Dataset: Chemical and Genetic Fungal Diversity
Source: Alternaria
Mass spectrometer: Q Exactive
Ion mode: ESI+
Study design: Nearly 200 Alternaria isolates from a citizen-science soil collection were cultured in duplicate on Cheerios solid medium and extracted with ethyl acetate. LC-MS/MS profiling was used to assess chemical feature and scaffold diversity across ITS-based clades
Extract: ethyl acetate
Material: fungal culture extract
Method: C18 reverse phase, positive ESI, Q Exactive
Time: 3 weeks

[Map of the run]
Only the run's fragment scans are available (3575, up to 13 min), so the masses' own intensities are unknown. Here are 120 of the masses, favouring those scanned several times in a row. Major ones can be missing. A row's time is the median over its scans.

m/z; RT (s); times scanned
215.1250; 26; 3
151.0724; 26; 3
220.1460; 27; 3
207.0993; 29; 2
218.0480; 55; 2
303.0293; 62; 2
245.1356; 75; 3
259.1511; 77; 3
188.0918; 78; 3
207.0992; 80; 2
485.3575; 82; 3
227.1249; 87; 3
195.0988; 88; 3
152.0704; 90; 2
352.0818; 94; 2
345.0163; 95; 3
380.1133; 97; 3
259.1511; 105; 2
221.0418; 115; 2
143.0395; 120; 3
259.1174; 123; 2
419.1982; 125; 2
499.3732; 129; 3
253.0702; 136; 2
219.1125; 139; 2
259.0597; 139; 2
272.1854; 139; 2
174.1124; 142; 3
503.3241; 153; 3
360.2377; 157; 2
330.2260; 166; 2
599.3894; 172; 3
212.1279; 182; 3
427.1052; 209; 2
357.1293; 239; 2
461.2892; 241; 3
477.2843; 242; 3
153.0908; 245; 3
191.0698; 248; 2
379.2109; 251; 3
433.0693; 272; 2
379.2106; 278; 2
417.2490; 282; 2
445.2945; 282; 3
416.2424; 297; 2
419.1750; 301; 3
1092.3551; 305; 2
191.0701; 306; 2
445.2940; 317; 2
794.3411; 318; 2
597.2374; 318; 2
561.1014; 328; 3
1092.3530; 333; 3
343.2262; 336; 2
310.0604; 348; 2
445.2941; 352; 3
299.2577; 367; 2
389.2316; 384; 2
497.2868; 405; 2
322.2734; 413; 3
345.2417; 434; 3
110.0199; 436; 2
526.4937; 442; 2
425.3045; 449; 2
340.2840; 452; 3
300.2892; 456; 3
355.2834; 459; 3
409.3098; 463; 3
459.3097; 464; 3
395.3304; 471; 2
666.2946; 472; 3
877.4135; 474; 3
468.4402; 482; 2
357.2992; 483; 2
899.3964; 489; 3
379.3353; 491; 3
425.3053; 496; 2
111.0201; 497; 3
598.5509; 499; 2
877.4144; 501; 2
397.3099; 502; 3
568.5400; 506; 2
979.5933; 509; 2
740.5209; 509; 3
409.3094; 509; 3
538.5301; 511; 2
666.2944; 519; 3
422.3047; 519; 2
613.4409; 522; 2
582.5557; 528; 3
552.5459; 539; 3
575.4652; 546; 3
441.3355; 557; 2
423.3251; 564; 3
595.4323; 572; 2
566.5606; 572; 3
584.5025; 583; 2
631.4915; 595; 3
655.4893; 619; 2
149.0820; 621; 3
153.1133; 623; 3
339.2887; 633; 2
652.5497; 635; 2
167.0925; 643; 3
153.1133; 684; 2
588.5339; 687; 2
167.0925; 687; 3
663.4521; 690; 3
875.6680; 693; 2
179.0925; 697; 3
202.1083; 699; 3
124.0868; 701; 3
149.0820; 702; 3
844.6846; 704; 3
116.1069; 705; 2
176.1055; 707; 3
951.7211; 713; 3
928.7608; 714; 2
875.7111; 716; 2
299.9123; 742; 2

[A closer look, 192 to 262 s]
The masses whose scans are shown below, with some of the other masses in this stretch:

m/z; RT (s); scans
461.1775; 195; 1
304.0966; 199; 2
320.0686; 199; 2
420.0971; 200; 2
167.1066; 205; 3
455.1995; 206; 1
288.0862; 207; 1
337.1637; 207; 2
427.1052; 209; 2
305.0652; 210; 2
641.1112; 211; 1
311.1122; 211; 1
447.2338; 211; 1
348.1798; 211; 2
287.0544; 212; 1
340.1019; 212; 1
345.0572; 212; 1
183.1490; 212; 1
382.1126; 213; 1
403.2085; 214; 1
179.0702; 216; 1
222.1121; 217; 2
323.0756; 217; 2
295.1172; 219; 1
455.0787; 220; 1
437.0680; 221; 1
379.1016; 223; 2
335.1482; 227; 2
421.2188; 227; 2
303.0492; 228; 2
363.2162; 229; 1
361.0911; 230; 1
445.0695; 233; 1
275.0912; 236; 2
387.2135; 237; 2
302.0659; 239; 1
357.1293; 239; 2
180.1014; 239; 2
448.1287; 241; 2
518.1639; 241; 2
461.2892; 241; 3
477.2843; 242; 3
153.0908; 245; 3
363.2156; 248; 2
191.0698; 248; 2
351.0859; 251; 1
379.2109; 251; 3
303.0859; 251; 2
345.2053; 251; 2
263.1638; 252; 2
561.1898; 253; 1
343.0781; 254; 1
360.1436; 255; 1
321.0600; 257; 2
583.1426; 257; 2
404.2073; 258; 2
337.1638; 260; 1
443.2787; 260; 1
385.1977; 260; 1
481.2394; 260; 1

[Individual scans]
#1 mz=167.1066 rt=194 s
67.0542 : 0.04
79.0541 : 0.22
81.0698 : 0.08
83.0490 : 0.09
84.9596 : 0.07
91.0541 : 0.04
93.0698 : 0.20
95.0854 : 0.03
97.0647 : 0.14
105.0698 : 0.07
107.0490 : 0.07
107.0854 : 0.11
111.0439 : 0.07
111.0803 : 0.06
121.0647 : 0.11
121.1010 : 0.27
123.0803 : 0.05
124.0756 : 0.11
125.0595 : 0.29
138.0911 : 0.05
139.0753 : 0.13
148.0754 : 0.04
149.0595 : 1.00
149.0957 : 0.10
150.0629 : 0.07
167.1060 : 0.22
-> Ion C10H15O2+, likely [M+H]+ of C10H14O2; structure open. (p = 0.75).
Fragment ions:
- 167.1060 C10H15O2+ (precursor)
- 149.0957 C10H13O+
- 139.0753 C8H11O2+
- 125.0595 C7H9O2+
- 123.0803 C8H11O+
- 121.1010 C9H13+
- 121.0647 C8H9O+
- 111.0803 C7H11O+
- 111.0439 C6H7O2+
- 107.0854 C8H11+
- 107.0490 C7H7O+
- 105.0698 C8H9+
- 97.0647 C6H9O+
- 93.0698 C7H9+
- 83.0490 C5H7O+
- 81.0698 C6H9+
- 79.0541 C6H7+

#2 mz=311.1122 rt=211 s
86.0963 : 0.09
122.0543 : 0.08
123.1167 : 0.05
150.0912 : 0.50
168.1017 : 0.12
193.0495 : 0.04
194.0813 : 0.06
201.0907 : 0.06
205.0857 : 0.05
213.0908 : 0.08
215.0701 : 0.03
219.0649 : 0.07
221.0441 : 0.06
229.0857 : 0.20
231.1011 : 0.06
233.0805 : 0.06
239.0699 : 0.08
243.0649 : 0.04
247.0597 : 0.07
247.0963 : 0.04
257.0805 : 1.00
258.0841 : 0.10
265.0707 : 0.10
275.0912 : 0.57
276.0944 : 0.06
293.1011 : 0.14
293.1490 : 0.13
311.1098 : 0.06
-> Ion C15H19O7+, likely [M+H]+ of C15H18O7; structure open. (p = 0.98).
Fragment ions:
- 311.1098 C15H19O7+ (precursor)
- 293.1011 C15H17O6+
- 275.0912 C15H15O5+
- 265.0707 C13H13O6+
- 257.0805 C15H13O4+
- 247.0597 C13H11O5+
- 239.0699 C15H11O3+
- 233.0805 C13H13O4+
- 231.1011 C14H15O3+
- 229.0857 C14H13O3+
- 221.0441 C11H9O5+
- 219.0649 C12H11O4+
- 213.0908 C14H13O2+
- 205.0857 C12H13O3+
- 201.0907 C13H13O2+
- 123.1167 C9H15+

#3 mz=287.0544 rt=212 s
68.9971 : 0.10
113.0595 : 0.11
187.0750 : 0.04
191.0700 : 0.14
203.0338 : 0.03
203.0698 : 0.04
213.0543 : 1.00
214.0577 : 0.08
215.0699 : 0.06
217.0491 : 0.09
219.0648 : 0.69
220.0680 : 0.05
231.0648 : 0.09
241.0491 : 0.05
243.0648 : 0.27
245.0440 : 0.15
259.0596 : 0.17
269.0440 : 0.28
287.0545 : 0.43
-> Ion formula C15H11O6+; adduct and structure open. (p = 1.00).
Fragment ions:
- 287.0545 C15H11O6+ (precursor)
- 269.0440 C15H9O5+
- 259.0596 C14H11O5+
- 245.0440 C13H9O5+
- 243.0648 C14H11O4+
- 241.0491 C14H9O4+
- 231.0648 C13H11O4+
- 217.0491 C12H9O4+
- 215.0699 C13H11O3+
- 213.0543 C13H9O3+
- 203.0698 C12H11O3+
- 68.9971 C3HO2+

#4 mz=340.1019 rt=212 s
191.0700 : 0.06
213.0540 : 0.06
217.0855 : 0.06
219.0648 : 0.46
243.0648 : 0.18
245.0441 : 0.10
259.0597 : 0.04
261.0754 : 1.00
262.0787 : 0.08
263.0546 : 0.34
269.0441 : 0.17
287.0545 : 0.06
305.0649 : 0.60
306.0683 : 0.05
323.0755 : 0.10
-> Ion formula C15H18NO8+; adduct and structure open. (p = 1.00).
Fragment ions:
- 323.0755 C15H15O8+
- 305.0649 C15H13O7+
- 287.0545 C15H11O6+
- 269.0441 C15H9O5+
- 263.0546 C13H11O6+
- 261.0754 C14H13O5+
- 259.0597 C14H11O5+
- 245.0441 C13H9O5+
- 243.0648 C14H11O4+
- 219.0648 C12H11O4+
- 217.0855 C13H13O3+
- 213.0540 C13H9O3+
- 191.0700 C11H11O3+

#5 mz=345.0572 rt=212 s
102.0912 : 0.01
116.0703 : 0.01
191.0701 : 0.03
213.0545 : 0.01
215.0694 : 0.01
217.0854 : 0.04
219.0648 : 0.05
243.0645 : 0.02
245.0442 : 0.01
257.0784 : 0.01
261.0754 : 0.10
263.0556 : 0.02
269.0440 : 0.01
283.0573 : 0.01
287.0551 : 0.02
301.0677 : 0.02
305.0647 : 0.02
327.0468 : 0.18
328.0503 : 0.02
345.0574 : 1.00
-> Best ion formula, uncertain: C15H14NaO8+. (p = 0.81).
Fragment ions:
- 345.0574 C15H14NaO8+ (precursor)
- 327.0468 C15H12NaO7+
- 305.0647 C15H13O7+
- 301.0677 C14H14NaO6+
- 287.0551 C15H11O6+
- 283.0573 C14H12NaO5+
- 269.0440 C15H9O5+
- 263.0556 C13H11O6+
- 261.0754 C14H13O5+
- 257.0784 C13H14NaO4+
- 245.0442 C13H9O5+
- 243.0645 C14H11O4+
- 219.0648 C12H11O4+
- 217.0854 C13H13O3+
- 213.0545 C13H9O3+
- 191.0701 C11H11O3+

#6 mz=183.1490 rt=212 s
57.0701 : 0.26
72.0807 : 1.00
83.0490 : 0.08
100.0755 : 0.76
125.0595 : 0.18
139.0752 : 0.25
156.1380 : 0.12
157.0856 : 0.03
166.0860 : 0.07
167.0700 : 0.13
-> Ion formula C10H19N2O+; adduct and structure open. (p = 1.00).
Fragment ions:
- 156.1380 C9H18NO+
- 100.0755 C5H10NO+
- 83.0490 C5H7O+
- 72.0807 C4H10N+
- 57.0701 C4H9+

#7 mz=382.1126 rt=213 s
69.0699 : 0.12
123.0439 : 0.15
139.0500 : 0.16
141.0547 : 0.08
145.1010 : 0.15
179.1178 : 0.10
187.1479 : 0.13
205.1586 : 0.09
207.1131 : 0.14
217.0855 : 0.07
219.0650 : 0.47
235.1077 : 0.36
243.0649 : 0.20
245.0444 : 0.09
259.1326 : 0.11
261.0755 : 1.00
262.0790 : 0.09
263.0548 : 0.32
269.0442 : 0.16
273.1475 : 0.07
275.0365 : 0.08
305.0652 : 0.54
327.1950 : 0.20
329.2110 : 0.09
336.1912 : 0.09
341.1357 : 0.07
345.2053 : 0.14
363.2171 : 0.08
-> Ion C17H20NO9+, likely [M+NH4]+ of C17H16O9; structure open. (p = 0.91).
Fragment ions:
- 305.0652 C15H13O7+
- 269.0442 C15H9O5+
- 263.0548 C13H11O6+
- 261.0755 C14H13O5+
- 245.0444 C13H9O5+
- 243.0649 C14H11O4+
- 219.0650 C12H11O4+
- 217.0855 C13H13O3+
- 187.1479 C14H19+
- 145.1010 C11H13+
- 141.0547 C7H9O3+
- 123.0439 C7H7O2+
- 69.0699 C5H9+

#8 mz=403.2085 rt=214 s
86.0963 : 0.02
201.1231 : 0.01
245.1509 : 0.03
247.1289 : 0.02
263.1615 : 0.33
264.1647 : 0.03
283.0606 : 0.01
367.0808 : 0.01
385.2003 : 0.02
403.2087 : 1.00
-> Ion C21H32NaO6+, likely [M+Na]+ of C21H32O6; structure open. (p = 0.92).
Fragment ions:
- 403.2087 C21H32NaO6+ (precursor)
- 263.1615 C14H24NaO3+
- 245.1509 C14H22NaO2+

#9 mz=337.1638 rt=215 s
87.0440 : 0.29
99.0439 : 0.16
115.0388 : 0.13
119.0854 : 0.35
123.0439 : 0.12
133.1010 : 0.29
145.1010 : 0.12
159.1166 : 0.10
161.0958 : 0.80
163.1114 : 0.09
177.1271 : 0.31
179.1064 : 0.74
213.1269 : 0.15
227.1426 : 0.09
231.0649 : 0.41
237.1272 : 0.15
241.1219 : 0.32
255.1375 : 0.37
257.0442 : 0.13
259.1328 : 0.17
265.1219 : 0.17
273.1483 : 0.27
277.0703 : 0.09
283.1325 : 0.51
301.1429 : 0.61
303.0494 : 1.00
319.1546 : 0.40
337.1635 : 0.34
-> Ion C18H25O6+, likely [M+H]+ of C18H24O6; structure open. (p = 0.80).
Fragment ions:
- 337.1635 C18H25O6+ (precursor)
- 319.1546 C18H23O5+
- 301.1429 C18H21O4+
- 283.1325 C18H19O3+
- 273.1483 C17H21O3+
- 265.1219 C18H17O2+
- 259.1328 C16H19O3+
- 255.1375 C17H19O2+
- 241.1219 C16H17O2+
- 237.1272 C17H17O+
- 227.1426 C16H19O+
- 213.1269 C15H17O+
- 179.1064 C11H15O2+
- 177.1271 C12H17O+
- 163.1114 C11H15O+
- 161.0958 C11H13O+
- 159.1166 C12H15+
- 145.1010 C11H13+
- 133.1010 C10H13+
- 123.0439 C7H7O2+
- 119.0854 C9H11+
- 115.0388 C5H7O3+
- 99.0439 C5H7O2+
- 87.0440 C4H7O2+

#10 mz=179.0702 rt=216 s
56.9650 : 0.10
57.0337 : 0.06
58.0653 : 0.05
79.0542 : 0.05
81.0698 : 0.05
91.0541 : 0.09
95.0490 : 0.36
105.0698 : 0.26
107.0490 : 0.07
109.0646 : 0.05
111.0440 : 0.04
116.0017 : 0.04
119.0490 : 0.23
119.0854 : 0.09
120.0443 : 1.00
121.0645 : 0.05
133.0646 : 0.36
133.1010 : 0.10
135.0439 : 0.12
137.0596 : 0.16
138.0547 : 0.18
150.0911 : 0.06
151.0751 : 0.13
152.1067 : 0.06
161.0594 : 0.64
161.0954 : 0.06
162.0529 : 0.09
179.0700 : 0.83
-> Ion C10H11O3+, likely [M+H]+ of C10H10O3; structure open. (p = 0.87).
Fragment ions:
- 179.0700 C10H11O3+ (precursor)
- 161.0594 C10H9O2+
- 151.0751 C9H11O2+
- 137.0596 C8H9O2+
- 135.0439 C8H7O2+
- 133.0646 C9H9O+
- 121.0645 C8H9O+
- 119.0490 C8H7O+
- 111.0440 C6H7O2+
- 109.0646 C7H9O+
- 107.0490 C7H7O+
- 105.0698 C8H9+
- 95.0490 C6H7O+
- 91.0541 C7H7+
- 81.0698 C6H9+
- 79.0542 C6H7+
- 57.0337 C3H5O+

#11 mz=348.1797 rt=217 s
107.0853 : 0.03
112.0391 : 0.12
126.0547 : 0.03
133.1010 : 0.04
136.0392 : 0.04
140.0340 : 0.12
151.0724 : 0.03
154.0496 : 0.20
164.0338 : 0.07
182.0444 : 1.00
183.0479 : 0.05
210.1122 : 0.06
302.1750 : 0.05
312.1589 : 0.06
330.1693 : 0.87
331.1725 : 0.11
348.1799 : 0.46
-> Ion C19H26NO5+, likely [M+H]+ of C19H25NO5; structure open. (p = 0.99).
Fragment ions:
- 348.1799 C19H26NO5+ (precursor)
- 330.1693 C19H24NO4+
- 312.1589 C19H22NO3+
- 302.1750 C18H24NO3+
- 210.1122 C11H16NO3+
- 182.0444 C8H8NO4+
- 164.0338 C8H6NO3+
- 154.0496 C7H8NO3+
- 140.0340 C6H6NO3+
- 136.0392 C7H6NO2+
- 133.1010 C10H13+
- 112.0391 C5H6NO2+

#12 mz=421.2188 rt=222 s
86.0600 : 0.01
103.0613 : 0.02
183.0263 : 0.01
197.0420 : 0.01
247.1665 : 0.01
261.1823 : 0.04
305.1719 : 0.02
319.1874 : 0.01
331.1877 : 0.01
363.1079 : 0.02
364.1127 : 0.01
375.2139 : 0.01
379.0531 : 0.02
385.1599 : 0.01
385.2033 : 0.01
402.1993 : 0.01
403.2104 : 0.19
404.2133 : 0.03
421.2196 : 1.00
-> Ion C21H34NaO7+, likely [M+Na]+ of C21H34O7; structure open.

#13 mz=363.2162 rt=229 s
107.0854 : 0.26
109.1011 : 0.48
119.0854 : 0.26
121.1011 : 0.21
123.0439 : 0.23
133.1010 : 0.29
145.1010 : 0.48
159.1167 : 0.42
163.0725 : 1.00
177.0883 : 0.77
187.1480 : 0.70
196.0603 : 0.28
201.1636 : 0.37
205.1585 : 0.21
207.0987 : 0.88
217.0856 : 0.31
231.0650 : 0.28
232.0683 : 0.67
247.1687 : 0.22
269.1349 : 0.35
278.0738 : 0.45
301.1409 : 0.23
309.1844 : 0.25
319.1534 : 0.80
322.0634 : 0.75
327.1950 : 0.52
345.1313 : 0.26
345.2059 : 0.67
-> Ion formula C21H31O5+; adduct and structure open. (p = 0.94).
Fragment ions:
- 345.2059 C21H29O4+
- 327.1950 C21H27O3+
- 319.1534 C18H23O5+
- 309.1844 C21H25O2+
- 247.1687 C16H23O2+
- 217.0856 C13H13O3+
- 205.1585 C14H21O+
- 201.1636 C15H21+
- 187.1480 C14H19+
- 159.1167 C12H15+
- 145.1010 C11H13+
- 133.1010 C10H13+
- 123.0439 C7H7O2+
- 121.1011 C9H13+
- 119.0854 C9H11+
- 109.1011 C8H13+
- 107.0854 C8H11+

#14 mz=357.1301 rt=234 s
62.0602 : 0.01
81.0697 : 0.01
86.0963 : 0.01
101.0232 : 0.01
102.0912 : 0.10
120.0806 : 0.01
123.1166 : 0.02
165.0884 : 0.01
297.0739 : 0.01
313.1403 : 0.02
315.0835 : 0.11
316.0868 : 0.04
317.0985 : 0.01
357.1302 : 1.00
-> Best ion formula, uncertain: C18H22NaO6+. This scan alone may not settle the call. (p = 0.76).
Fragment ions:
- 357.1302 C18H22NaO6+ (precursor)
- 317.0985 C15H18NaO6+
- 315.0835 C15H16NaO6+
- 313.1403 C17H22NaO4+
- 297.0739 C15H14NaO5+
- 165.0884 C8H14NaO2+
- 123.1166 C9H15+
- 101.0232 C4H5O3+
- 81.0697 C6H9+

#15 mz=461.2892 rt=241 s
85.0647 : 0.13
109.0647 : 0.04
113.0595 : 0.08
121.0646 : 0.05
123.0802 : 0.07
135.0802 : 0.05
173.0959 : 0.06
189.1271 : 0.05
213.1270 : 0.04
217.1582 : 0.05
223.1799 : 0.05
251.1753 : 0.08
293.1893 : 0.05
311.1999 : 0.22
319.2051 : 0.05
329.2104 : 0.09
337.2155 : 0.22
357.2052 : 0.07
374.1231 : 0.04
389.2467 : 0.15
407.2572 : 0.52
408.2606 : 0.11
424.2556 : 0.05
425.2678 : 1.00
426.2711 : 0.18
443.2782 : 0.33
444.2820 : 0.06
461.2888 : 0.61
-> Ion C27H41O6+, likely [M+H]+ of C27H40O6; structure open. (p = 0.78). Class: Steroids and steroid derivatives.
Fragment ions:
- 461.2888 C27H41O6+ (precursor)
- 443.2782 C27H39O5+
- 425.2678 C27H37O4+
- 407.2572 C27H35O3+
- 389.2467 C27H33O2+
- 357.2052 C22H29O4+
- 329.2104 C21H29O3+
- 311.1999 C21H27O2+
- 217.1582 C15H21O+
- 213.1270 C15H17O+
- 189.1271 C13H17O+
- 173.0959 C12H13O+
- 135.0802 C9H11O+
- 123.0802 C8H11O+
- 121.0646 C8H9O+
- 113.0595 C6H9O2+
- 109.0647 C7H9O+
- 85.0647 C5H9O+

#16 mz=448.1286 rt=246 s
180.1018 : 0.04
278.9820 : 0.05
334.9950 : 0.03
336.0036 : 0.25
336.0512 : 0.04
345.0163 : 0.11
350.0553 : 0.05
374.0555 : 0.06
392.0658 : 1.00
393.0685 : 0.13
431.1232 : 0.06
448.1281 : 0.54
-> Reads as metal adduct ion. (p = 0.50)

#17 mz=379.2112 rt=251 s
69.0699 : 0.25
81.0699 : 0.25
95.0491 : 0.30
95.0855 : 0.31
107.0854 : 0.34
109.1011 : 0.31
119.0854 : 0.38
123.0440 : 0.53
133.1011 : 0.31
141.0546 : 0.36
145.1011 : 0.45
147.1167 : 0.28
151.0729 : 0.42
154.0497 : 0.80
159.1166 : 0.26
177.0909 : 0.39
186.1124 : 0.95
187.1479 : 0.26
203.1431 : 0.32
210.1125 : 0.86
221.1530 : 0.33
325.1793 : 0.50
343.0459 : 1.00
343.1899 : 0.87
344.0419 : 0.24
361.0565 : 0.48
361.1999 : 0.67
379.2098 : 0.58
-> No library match. No formula scored well. Precursor loses H2O to 361.1999, 2 H2O to 343.1899, 3 H2O to 325.1793. By mass alone: 159.1166 C12H15+, 154.0497 C7H8NO3+, 147.1167 C11H15+, 145.1011 C11H13+, 141.0546 C7H9O3+, 133.1011 C10H13+, 123.0440 C7H7O2+, 119.0854 C9H11+, 109.1011 C8H13+, 107.0854 C8H11+, 95.0855 C7H11+, 95.0491 C6H7O+, 81.0699 C6H9+, 69.0699 C5H9+.

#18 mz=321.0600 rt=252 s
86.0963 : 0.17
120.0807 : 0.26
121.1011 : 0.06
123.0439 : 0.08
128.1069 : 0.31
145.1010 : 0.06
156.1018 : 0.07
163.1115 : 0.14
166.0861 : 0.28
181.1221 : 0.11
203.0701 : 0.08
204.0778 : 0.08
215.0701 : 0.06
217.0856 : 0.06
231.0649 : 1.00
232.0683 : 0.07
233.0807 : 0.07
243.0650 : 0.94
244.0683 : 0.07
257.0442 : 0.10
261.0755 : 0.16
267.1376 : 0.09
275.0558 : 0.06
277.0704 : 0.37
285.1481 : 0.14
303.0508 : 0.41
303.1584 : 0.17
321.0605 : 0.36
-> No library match. No formula scored well. Precursor loses H2O to 303.0508, CO2 to 277.0704. By mass alone: 123.0439 C7H7O2+, 120.0807 C8H10N+, 86.0963 C5H12N+. Commonly read as 120.0807 (phenylalanine immonium), 86.0963 (leucine or isoleucine immonium), though other structures fit.

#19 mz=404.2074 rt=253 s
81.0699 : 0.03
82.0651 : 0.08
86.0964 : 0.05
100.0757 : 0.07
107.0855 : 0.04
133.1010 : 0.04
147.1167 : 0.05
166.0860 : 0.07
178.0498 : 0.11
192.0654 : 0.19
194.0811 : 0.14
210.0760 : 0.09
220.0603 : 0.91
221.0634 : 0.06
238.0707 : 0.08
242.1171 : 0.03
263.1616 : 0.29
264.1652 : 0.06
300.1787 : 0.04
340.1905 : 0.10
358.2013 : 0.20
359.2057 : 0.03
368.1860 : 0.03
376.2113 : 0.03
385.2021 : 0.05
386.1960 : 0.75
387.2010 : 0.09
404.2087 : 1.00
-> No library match. Tentative formulas, best first: C17H35NNaO6S+, score 0.13. Precursor loses H2O to 386.1960, CH2O2 to 358.2013, CH2O2 + H2O to 340.1905. By mass alone: 147.1167 C11H15+, 100.0757 C5H10NO+, 86.0964 C5H12N+, 82.0651 C5H8N+.

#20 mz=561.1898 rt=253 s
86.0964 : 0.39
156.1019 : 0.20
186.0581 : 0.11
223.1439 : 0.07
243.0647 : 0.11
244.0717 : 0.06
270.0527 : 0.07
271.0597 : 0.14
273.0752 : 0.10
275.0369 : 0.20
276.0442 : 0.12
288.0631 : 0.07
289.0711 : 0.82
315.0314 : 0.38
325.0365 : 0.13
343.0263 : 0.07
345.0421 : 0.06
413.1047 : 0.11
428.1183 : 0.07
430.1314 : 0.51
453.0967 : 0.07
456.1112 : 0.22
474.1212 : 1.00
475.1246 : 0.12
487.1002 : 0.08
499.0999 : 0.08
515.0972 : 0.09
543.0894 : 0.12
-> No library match. Tentative formulas, best first: C21H34N2NaO14+, score 0.11. By mass alone: 156.1019 C8H14NO2+, 86.0964 C5H12N+. Commonly read as 86.0964 (leucine or isoleucine immonium), though other structures fit.

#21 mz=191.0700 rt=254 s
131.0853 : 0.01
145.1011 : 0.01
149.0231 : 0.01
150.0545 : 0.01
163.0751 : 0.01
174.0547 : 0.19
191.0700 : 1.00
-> Ion formula C11H11O3+; adduct and structure open. This scan alone may not settle the call.

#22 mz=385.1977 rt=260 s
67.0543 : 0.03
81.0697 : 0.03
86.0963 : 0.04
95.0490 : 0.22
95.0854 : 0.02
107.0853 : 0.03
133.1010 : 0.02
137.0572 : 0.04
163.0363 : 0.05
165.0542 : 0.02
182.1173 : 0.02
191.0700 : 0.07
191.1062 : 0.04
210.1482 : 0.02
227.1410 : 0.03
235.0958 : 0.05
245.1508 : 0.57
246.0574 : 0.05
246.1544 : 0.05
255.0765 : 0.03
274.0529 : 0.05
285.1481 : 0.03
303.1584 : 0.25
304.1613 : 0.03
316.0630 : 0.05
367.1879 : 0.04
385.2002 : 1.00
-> Ion C21H30NaO5+, likely [M+Na]+ of C21H30O5; structure open. (p = 0.83).
Ranked candidates for C21H30O5 [M+Na]+:
- 6% Talarolutin A, CC1CC(=O)C2=C(O1)OC1(C)CCC3C(C)(C)C(O)CC(=O)C3(C)C1C2
- 5% CC1CC(=O)C2=C(O1)OC1(C)CCC3(O)C(C)(C)CCC(=O)C3(C)C1C2
- 4% CC(C=O)=CCCC(C)C1=CCC(C)(O)C1CC1=C(O)CCC(O)C1=O
- 85% something else
Fragment ions:
- 385.2002 C21H30NaO5+ (precursor)
- 367.1879 C21H28NaO4+
- 303.1584 C18H23O4+
- 285.1481 C18H21O3+
- 245.1508 C14H22NaO2+
- 235.0958 C13H15O4+
- 227.1410 C14H20NaO+
- 191.1062 C12H15O2+
- 191.0700 C11H11O3+
- 165.0542 C9H9O3+
- 163.0363 C7H8NaO3+
- 137.0572 C6H10NaO2+
- 107.0853 C8H11+
- 95.0854 C7H11+
- 95.0490 C6H7O+
- 81.0697 C6H9+
- 67.0543 C5H7+

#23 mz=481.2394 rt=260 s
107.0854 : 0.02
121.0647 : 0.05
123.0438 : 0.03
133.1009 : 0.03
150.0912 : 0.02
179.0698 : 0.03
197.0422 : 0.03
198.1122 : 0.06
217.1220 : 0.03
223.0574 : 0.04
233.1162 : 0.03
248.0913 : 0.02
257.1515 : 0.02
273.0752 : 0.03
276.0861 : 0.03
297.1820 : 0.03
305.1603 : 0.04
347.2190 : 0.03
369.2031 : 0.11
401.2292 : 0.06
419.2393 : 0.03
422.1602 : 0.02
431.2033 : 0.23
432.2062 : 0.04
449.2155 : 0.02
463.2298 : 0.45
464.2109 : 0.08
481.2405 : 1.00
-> Ion C23H38NaO9+, likely [M+Na]+ of C23H38O9; structure open. This scan alone may not settle the call. (p = 0.84).
Fragment ions:
- 481.2405 C23H38NaO9+ (precursor)
- 463.2298 C23H36NaO8+
- 449.2155 C22H34NaO8+
- 419.2393 C22H36NaO6+
- 401.2292 C22H34NaO5+
- 347.2190 C19H32NaO4+
- 297.1820 C18H26NaO2+
- 257.1515 C15H22NaO2+
- 233.1162 C14H17O3+
- 223.0574 C9H12NaO5+
- 217.1220 C14H17O2+
- 197.0422 C7H10NaO5+
- 179.0698 C10H11O3+
- 133.1009 C10H13+
- 123.0438 C7H7O2+
- 121.0647 C8H9O+
- 107.0854 C8H11+

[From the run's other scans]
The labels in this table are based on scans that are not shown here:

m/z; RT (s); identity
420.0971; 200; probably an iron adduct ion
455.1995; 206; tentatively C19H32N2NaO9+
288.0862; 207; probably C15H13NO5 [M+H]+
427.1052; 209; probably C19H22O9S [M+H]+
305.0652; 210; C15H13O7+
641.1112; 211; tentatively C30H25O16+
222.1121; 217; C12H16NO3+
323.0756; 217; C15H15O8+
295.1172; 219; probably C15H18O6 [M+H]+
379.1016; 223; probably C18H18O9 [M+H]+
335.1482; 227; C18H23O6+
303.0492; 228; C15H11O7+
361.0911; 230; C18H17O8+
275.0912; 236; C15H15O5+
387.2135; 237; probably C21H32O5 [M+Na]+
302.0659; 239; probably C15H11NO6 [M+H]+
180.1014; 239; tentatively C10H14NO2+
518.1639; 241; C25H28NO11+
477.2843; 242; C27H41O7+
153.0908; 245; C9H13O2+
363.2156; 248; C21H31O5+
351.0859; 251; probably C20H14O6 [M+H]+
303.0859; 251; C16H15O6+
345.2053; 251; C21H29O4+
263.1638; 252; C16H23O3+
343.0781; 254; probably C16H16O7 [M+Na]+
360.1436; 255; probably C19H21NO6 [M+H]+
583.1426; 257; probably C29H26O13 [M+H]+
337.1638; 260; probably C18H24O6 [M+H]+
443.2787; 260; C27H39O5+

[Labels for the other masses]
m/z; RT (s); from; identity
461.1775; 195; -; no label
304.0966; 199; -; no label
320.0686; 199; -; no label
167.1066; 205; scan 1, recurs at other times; probably C10H14O2 [M+H]+ (perhaps background, or a peak's tail)
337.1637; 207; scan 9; probably C18H24O6 [M+H]+
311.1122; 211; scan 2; probably C15H18O7 [M+H]+
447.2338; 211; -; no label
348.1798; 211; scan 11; probably C19H25NO5 [M+H]+
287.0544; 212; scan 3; C15H11O6+
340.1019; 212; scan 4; C15H18NO8+
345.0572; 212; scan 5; tentatively C15H14NaO8+
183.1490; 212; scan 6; C10H19N2O+
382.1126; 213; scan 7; probably C17H16O9 [M+NH4]+
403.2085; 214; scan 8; probably C21H32O6 [M+Na]+
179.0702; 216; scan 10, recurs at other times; probably C10H10O3 [M+H]+ (perhaps background, or a peak's tail)
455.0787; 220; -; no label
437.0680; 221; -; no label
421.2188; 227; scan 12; probably C21H34O7 [M+Na]+
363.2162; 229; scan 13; C21H31O5+
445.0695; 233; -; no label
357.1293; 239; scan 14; tentatively C18H22NaO6+
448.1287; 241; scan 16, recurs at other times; probably a metal adduct ion (perhaps background, or a peak's tail)
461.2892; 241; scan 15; probably C27H40O6 [M+H]+
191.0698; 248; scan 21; probably C11H11O3+
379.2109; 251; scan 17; no label
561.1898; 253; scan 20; no label
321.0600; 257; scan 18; no label
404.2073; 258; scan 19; no label
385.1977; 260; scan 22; probably C21H30O5 [M+Na]+
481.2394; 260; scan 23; probably C23H38O9 [M+Na]+